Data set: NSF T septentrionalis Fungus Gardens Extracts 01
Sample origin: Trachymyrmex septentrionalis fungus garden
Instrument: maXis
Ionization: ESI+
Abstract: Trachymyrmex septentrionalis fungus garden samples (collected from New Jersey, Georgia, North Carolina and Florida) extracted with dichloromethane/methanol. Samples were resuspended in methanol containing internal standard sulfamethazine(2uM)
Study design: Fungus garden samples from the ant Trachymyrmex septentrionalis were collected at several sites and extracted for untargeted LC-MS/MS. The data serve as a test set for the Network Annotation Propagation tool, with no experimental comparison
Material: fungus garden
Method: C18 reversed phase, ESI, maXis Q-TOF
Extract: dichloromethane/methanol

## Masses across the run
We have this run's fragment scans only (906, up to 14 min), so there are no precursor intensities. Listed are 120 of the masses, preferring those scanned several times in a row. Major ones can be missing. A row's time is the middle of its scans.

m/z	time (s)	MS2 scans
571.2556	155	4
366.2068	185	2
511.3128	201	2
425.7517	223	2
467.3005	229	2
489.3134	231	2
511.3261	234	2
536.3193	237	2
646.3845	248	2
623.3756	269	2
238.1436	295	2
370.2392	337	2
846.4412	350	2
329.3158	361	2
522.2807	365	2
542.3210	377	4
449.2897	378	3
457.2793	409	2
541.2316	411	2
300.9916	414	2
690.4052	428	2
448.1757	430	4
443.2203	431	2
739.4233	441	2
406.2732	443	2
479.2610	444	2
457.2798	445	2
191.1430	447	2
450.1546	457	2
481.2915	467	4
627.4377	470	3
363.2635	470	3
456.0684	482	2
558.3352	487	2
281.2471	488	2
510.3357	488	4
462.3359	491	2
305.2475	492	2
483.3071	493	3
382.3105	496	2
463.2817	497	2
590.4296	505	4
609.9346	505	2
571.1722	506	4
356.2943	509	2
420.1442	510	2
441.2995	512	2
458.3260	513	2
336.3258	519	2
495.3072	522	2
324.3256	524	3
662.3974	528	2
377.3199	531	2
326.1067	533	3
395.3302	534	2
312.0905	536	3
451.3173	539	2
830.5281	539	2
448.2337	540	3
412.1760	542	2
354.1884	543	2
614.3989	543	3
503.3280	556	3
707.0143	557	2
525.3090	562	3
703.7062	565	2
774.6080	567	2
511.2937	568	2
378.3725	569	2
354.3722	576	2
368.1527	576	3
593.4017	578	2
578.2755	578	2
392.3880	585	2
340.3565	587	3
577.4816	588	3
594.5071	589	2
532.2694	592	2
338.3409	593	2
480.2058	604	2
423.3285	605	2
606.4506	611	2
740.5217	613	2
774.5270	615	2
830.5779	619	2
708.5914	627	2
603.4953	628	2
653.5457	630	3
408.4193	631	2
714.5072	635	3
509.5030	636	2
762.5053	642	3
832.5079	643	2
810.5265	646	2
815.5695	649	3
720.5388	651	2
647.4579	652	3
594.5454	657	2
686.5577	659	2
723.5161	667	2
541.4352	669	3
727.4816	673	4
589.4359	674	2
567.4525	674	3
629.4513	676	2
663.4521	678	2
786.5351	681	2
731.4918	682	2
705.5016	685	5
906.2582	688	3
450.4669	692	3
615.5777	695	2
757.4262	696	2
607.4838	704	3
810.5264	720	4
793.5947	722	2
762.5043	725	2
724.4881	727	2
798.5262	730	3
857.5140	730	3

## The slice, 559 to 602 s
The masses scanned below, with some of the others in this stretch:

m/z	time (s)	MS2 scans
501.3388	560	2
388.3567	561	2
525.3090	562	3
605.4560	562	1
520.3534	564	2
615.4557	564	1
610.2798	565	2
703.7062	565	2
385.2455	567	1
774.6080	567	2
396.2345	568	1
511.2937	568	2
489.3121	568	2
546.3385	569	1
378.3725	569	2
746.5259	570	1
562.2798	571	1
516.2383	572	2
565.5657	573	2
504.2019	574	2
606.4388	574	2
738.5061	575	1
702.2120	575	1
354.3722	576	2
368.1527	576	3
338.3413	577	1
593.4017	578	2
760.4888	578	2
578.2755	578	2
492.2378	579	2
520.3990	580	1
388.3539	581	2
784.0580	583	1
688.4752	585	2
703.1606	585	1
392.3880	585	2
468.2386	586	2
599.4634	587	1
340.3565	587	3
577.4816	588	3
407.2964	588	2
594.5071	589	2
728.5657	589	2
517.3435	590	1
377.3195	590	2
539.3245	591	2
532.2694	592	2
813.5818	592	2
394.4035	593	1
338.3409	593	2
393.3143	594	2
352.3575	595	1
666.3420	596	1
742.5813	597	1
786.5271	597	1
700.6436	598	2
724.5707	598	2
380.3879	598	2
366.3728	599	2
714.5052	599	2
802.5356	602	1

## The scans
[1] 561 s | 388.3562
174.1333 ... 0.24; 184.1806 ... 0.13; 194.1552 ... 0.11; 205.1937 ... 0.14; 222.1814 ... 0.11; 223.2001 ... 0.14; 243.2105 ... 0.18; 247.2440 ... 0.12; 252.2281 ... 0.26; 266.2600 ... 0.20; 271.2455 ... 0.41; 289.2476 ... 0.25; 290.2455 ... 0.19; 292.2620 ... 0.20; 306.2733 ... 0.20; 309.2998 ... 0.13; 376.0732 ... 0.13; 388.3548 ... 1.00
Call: Tentative composition C26H46NO+. This scan alone may not settle the call.

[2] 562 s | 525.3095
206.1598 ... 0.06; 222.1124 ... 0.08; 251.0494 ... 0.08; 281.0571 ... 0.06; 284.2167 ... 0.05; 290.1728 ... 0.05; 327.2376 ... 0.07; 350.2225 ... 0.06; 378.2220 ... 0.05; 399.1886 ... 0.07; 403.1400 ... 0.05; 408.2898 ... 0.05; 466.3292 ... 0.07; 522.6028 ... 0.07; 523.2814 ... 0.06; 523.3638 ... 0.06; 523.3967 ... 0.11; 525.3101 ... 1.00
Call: Tentative composition C30H47NaO4P+. Another ion of the same compound would help confirm this.

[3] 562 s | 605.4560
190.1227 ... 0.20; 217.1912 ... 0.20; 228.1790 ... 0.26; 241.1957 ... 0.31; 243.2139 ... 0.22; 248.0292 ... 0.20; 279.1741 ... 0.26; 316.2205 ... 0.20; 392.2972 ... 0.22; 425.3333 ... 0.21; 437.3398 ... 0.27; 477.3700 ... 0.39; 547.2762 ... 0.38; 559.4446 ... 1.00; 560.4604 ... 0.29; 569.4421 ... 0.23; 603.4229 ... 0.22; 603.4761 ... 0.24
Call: Ion formula C40H61O4+; adduct and structure open. Some main peaks are unassigned, so the spectrum may be mixed.

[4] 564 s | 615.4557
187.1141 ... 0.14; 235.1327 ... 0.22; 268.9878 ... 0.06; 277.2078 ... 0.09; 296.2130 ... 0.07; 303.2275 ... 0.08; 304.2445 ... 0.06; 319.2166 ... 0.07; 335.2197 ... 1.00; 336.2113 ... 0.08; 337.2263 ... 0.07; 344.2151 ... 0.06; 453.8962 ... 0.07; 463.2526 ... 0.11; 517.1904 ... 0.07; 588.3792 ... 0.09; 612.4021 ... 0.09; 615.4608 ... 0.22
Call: Tentative composition C36H64NaO6+. This scan alone may not settle the call.
Peak formulas, by exact mass: m/z 615.4608 precursor; m/z 235.1327 C14H19O3+

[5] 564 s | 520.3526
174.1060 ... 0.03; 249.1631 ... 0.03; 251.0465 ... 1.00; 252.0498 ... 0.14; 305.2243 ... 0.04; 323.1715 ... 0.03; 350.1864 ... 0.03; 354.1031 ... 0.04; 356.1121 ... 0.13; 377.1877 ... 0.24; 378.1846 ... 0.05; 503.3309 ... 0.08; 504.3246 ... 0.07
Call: Tentative composition C30H51NO4P+. This scan alone may not settle the call.
Peak formulas, by exact mass: m/z 504.3246 C29H47NO4P+; m/z 377.1877 C21H30O4P+; m/z 305.2243 C16H34O3P+; m/z 251.0465 C12H12O4P+
Structure candidates for C30H47O4P [M+NH4]+, most likely first: bis(4-nonylphenyl) hydrogen phosphate, CCCCCCCCCc1ccc(OP(=O)(O)Oc2ccc(CCCCCCCCC)cc2)cc1: 0.24; bis(2-nonylphenyl) hydrogen phosphate, CCCCCCCCCc1ccccc1OP(=O)(O)Oc1ccccc1CCCCCCCCC: 0.05; something else: 0.71

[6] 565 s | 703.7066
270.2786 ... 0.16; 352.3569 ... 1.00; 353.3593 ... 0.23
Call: Tentative composition C46H91N2O2+. Another ion of the same compound would help confirm this.
Peak formulas, by exact mass: m/z 352.3569 C23H46NO+; m/z 270.2786 C17H36NO+

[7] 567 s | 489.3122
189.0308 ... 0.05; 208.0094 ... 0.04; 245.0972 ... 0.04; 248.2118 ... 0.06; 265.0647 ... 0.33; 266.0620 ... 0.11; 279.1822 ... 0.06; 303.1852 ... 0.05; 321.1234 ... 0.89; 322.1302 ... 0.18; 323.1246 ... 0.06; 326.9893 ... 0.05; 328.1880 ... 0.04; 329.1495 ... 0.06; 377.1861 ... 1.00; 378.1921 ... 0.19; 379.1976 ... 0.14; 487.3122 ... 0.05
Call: Tentative composition C29H46O4P+. This scan alone may not settle the call.
Peak formulas, by exact mass: m/z 377.1861 C21H30O4P+; m/z 321.1234 C17H22O4P+; m/z 189.0308 C7H10O4P+

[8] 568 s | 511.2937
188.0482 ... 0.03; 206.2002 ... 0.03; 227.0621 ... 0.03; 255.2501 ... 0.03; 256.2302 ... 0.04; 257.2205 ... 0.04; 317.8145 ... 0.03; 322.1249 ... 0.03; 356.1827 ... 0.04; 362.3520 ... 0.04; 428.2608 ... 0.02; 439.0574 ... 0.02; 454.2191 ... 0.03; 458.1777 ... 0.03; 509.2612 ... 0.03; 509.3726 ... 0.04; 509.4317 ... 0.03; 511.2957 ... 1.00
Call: Tentative composition C29H45NaO4P+. Another ion of the same compound would help confirm this.

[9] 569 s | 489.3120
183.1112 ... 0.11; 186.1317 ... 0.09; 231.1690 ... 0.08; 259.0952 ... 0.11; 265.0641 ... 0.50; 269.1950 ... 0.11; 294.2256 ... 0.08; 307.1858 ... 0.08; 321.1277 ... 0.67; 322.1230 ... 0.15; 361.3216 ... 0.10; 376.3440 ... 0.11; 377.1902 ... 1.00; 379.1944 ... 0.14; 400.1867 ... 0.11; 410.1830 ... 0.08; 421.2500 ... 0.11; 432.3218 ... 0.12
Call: Tentative composition C29H46O4P+. This scan alone may not settle the call.

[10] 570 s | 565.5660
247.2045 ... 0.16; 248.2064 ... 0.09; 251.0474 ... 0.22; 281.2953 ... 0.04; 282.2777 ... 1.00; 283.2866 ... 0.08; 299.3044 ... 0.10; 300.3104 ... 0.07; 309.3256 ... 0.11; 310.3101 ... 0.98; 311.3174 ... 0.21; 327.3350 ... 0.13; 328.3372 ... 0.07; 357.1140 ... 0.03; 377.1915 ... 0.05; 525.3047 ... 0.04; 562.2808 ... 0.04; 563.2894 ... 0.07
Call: Likely N-[2-(hexadecanoylamino)ethyl]octadecanamide, CCCCCCCCCCCCCCCCCC(=O)NCCNC(=O)CCCCCCCCCCCCCCC or a close isomer (C36H72N2O2, [M+H]+).
Peak formulas, by exact mass: m/z 310.3101 C20H40NO+; m/z 309.3256 C20H41N2+; m/z 299.3044 C18H39N2O+; m/z 282.2777 C18H36NO+; m/z 281.2953 C18H37N2+; m/z 247.2045 C17H27O+

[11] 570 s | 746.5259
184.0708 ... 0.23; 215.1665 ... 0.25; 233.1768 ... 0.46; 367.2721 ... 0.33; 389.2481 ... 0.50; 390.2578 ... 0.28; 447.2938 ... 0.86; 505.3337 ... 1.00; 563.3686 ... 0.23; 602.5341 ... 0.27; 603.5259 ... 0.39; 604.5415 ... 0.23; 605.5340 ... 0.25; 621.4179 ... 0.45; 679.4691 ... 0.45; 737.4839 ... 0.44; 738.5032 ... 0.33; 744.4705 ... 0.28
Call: Tentative composition C36H76NO14+. The call may need more than this one scan.

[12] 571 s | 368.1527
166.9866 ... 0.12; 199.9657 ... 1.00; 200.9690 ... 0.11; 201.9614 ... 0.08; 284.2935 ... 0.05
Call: Tentative composition C19H30NS3+. Some main peaks are unassigned, so the spectrum may be mixed.

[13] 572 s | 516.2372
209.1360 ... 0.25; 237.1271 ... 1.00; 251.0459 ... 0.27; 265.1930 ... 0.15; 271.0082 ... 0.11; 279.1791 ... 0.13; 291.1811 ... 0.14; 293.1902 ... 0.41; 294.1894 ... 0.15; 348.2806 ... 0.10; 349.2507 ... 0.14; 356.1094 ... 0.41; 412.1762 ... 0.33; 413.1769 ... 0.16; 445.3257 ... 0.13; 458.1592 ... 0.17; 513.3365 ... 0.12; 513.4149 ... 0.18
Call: Tentative formulas, best first: C23H38N3O8S+, score 0.14. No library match.

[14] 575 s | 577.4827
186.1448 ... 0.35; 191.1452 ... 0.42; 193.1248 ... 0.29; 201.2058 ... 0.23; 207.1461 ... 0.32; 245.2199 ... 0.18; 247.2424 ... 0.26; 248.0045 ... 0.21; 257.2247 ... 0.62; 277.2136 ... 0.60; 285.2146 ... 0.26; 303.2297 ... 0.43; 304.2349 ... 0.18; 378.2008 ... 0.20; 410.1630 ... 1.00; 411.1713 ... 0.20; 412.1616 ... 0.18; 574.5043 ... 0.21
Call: Tentative composition C36H65O5+. Some main peaks are unassigned, so the spectrum may be mixed.

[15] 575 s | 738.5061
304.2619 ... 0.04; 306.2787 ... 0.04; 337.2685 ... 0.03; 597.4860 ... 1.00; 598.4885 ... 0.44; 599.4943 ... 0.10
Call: [M+H]+ of PE 36:5, C41H72NO8P (rule-based lipid annotation). Sum composition; the individual chains are not resolved.
Peak formulas, by exact mass: m/z 304.2619 C20H34NO+

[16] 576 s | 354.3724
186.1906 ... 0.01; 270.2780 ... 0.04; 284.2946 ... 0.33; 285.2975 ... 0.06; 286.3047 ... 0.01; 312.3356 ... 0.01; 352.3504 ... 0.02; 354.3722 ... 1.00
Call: Ion C23H48NO+, likely [M+H]+ of C23H47NO; structure open. This scan alone may not settle the call.
Peak formulas, by exact mass: m/z 354.3722 precursor; m/z 284.2946 C18H38NO+; m/z 270.2780 C17H36NO+

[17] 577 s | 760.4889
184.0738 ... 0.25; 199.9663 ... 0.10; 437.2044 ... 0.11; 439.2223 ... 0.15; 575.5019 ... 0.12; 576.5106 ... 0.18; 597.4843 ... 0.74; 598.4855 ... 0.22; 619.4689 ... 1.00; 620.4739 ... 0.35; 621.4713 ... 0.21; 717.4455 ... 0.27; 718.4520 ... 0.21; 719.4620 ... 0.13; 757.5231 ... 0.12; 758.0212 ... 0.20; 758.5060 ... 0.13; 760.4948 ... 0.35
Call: Elutes with scan 15, and the two masses fit one molecule, C41H72NO8P, as [M+H]+ there and [M+Na]+ here. That would make the ion C41H72NNaO8P+.
Peak formulas, by exact mass: m/z 760.4948 precursor; m/z 718.4520 C39H68NaO8P+•; m/z 717.4455 C39H67NaO8P+; m/z 619.4689 C39H64NaO4+

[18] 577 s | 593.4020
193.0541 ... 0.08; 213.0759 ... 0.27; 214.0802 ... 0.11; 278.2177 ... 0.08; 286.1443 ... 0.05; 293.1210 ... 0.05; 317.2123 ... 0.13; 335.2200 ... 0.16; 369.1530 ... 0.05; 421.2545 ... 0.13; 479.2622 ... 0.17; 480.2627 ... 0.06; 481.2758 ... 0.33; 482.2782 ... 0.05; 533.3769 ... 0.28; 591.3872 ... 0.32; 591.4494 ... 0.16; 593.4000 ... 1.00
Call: Tentatively tris(2-ethylhexyl) 2-acetyloxypropane-1,2,3-tricarboxylate, CCCCC(CC)COC(=O)CC(CC(=O)OCC(CC)CCCC)(OC(C)=O)C(=O)OCC(CC)CCCC (C32H58O8, [M+Na]+).

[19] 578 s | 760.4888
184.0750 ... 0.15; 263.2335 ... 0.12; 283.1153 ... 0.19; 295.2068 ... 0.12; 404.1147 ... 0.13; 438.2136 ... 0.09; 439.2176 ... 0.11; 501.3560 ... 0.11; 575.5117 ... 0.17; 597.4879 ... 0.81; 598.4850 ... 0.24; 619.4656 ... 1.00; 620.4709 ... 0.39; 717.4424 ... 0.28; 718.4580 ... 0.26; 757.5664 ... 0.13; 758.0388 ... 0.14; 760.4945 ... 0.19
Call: Appears at about the same time as scan 15, and together they fit one molecule, C41H72NO8P, as [M+H]+ there and [M+Na]+ here. The ion is then C41H72NNaO8P+.
Peak formulas, by exact mass: m/z 760.4945 precursor; m/z 717.4424 C39H67NaO8P+; m/z 597.4879 C39H65O4+; m/z 295.2068 C21H27O+; m/z 263.2335 C16H32NaO+; m/z 184.0750 C12H10NO+

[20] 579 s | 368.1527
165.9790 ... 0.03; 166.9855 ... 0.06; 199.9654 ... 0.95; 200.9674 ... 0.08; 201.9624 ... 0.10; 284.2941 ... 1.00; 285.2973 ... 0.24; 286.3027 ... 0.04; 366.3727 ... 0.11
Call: Tentative composition C19H30NS3+. Some main peaks are unassigned, so the spectrum may be mixed.

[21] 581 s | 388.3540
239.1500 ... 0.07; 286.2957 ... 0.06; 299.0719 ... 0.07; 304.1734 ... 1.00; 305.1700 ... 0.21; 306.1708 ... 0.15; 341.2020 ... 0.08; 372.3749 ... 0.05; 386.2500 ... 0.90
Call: Ion formula C24H47NNaO+; adduct and structure open. Another ion of the same compound would help confirm this. Some main peaks are unassigned, so the spectrum may be mixed.

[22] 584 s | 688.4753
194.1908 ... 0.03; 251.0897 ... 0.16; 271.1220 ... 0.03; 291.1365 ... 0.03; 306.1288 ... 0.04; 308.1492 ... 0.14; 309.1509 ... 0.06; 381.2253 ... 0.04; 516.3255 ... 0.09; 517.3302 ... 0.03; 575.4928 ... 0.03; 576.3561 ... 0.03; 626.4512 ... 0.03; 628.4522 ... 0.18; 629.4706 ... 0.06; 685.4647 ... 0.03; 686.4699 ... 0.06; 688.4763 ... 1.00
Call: Tentative composition C38H67NNaO8+.
Peak formulas, by exact mass: m/z 628.4522 C36H63NNaO6+; m/z 626.4512 C37H63NaO6+•; m/z 575.4928 C36H65NO4+•; m/z 308.1492 C16H22NO5+; m/z 251.0897 C11H16NaO5+; m/z 194.1908 C13H24N+

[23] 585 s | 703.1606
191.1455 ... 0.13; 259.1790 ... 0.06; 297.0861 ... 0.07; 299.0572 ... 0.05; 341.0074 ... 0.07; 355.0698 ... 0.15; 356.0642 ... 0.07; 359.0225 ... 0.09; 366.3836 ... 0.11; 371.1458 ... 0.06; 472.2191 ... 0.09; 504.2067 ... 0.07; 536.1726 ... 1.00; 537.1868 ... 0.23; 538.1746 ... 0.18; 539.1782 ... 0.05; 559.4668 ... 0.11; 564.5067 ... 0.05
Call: Level 4: C29H33F2N2O14S+.
Peak formulas, by exact mass: m/z 259.1790 C16H23N2O+; m/z 191.1455 C10H23OS+

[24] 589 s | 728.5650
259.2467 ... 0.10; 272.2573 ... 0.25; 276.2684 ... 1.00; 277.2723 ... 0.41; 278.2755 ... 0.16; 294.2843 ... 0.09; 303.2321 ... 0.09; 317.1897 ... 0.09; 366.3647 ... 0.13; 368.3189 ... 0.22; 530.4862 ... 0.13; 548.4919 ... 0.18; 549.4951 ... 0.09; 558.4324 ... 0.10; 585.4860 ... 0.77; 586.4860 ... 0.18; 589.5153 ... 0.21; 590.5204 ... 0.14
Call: Tentative composition C41H78NO9+.
Peak formulas, by exact mass: m/z 585.4860 C38H65O4+; m/z 530.4862 C39H62+•; m/z 317.1897 C23H25O+; m/z 303.2321 C20H31O2+; m/z 276.2684 C19H34N+; m/z 272.2573 C16H34NO2+

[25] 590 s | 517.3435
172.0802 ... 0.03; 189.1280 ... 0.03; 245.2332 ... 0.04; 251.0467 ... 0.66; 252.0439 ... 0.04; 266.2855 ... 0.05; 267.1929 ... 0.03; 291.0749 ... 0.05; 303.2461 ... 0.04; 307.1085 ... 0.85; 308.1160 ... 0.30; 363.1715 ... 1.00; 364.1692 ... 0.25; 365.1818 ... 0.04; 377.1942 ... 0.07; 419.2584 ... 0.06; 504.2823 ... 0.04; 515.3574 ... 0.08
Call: Ion C31H50O4P+, likely [M+H]+ of C31H49O4P; structure open.
Peak formulas, by exact mass: m/z 363.1715 C20H28O4P+; m/z 308.1160 C16H21O4P+•; m/z 307.1085 C16H20O4P+; m/z 251.0467 C12H12O4P+
Structure candidates for C31H49O4P [M+H]+, most likely first: CC(C)OP(=O)(Oc1ccc(C(C)(C)C)cc1C(C)(C)C)Oc1ccc(C(C)(C)C)cc1C(C)(C)C (in silico): 0.14; CCCOP(=O)(Oc1ccc(C(C)(C)C)cc1C(C)(C)C)Oc1ccc(C(C)(C)C)cc1C(C)(C)C (in silico): 0.06; something else: 0.80

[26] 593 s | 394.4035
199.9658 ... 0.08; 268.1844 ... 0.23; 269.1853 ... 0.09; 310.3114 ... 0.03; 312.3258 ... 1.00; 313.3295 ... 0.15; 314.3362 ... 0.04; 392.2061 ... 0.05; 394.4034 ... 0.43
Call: Ion C26H52NO+, likely [M+H]+ of C26H51NO; structure open.
Peak formulas, by exact mass: m/z 394.4034 precursor; m/z 312.3258 C20H42NO+
Structure candidates for C26H51NO [M+H]+, most likely first: CCCCCCCCCCCCCCCCCCCC(=O)NC1CCCCC1 (in silico): 0.19; 2-cyclohexyl-N-ethyl-2-hexyldodecanamide, CCCCCCCCCCC(CCCCCC)(C(=O)NCC)C1CCCCC1: 0.03; something else: 0.78

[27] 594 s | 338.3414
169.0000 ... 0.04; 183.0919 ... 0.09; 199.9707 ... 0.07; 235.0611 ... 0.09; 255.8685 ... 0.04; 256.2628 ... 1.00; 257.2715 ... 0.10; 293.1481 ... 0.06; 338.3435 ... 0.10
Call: Ion formula C22H44NO+; adduct and structure open.
Peak formulas, by exact mass: m/z 338.3435 precursor; m/z 256.2628 C16H34NO+
Structure candidates for C22H43NO [M+H]+, most likely first: N-cyclohexylhexadecanamide, CCCCCCCCCCCCCCCC(=O)NC1CCCCC1: 0.22; something else: 0.78

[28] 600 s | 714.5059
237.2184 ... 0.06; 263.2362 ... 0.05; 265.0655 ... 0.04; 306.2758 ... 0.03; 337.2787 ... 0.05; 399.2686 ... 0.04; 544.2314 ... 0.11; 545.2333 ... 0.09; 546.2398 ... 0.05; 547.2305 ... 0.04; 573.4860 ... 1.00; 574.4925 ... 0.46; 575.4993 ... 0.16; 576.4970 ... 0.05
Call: Level 3: PE 34:3 | C39H72NO8P | [M+H]+.
Peak formulas, by exact mass: m/z 574.4925 C37H66O4+•; m/z 573.4860 C37H65O4+; m/z 263.2362 C18H31O+

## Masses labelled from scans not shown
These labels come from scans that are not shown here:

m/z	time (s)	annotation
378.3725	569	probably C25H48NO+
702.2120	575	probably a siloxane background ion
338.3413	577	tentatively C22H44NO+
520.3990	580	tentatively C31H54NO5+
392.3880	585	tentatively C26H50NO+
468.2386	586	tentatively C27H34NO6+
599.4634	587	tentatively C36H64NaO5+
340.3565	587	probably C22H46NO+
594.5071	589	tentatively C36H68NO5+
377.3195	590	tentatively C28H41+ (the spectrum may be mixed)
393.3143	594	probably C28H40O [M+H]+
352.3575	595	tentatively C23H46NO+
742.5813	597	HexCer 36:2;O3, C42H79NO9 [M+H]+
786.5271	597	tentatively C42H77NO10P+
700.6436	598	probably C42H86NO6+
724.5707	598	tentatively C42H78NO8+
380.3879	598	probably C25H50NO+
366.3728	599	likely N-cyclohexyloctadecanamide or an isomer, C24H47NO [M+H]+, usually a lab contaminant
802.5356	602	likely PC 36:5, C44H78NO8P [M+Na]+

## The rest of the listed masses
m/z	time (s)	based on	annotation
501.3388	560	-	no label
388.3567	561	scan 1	tentatively C26H46NO+
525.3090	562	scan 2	tentatively C30H47NaO4P+
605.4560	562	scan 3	probably C40H61O4+ (the spectrum may be mixed)
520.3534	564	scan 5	tentatively C30H51NO4P+
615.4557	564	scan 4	tentatively C36H64NaO6+
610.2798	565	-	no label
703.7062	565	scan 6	tentatively C46H91N2O2+
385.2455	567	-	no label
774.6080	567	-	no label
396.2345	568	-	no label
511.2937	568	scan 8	tentatively C29H45NaO4P+
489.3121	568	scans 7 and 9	tentatively C29H46O4P+
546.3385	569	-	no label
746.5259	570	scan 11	tentatively C36H76NO14+
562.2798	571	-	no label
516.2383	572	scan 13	no label
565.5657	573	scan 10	likely N-[2-(hexadecanoylamino)ethyl]octadecanamide or an isomer, C36H72N2O2 [M+H]+, usually a lab contaminant
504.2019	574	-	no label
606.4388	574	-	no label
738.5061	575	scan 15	PE 36:5, C41H72NO8P [M+H]+
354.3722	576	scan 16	probably C23H47NO [M+H]+
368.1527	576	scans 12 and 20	tentatively C19H30NS3+ (the spectrum may be mixed)
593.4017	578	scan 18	tentatively tris(2-ethylhexyl) 2-acetyloxypropane-1,2,3-tricarboxylate, C32H58O8 [M+Na]+, usually a lab contaminant
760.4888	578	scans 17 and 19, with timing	probably [M+Na]+ of the molecule that gives 738.5061 (PE 36:5)
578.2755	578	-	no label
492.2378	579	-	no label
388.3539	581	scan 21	probably C24H47NNaO+ (the spectrum may be mixed)
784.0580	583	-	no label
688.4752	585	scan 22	tentatively C38H67NNaO8+
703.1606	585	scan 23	C29H33F2N2O14S+
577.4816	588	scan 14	tentatively C36H65O5+ (the spectrum may be mixed)
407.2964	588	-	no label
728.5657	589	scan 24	tentatively C41H78NO9+
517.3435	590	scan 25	probably C31H49O4P [M+H]+
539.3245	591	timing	probably [M+Na]+ of the molecule that gives 517.3435 (C31H49O4P)
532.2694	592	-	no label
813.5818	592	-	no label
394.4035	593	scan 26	probably C26H51NO [M+H]+
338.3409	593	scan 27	C22H44NO+
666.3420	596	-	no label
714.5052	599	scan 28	PE 34:3, C39H72NO8P [M+H]+

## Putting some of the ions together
- At 575 s, 2 masses probably come from one molecule, PE 36:5 (C41H72NO8P): 738.5061 [M+H]+ and 760.4888 [M+Na]+.
- At 590 s, 2 masses probably come from one molecule, C31H49O4P: 517.3435 [M+H]+ and 539.3245 [M+Na]+.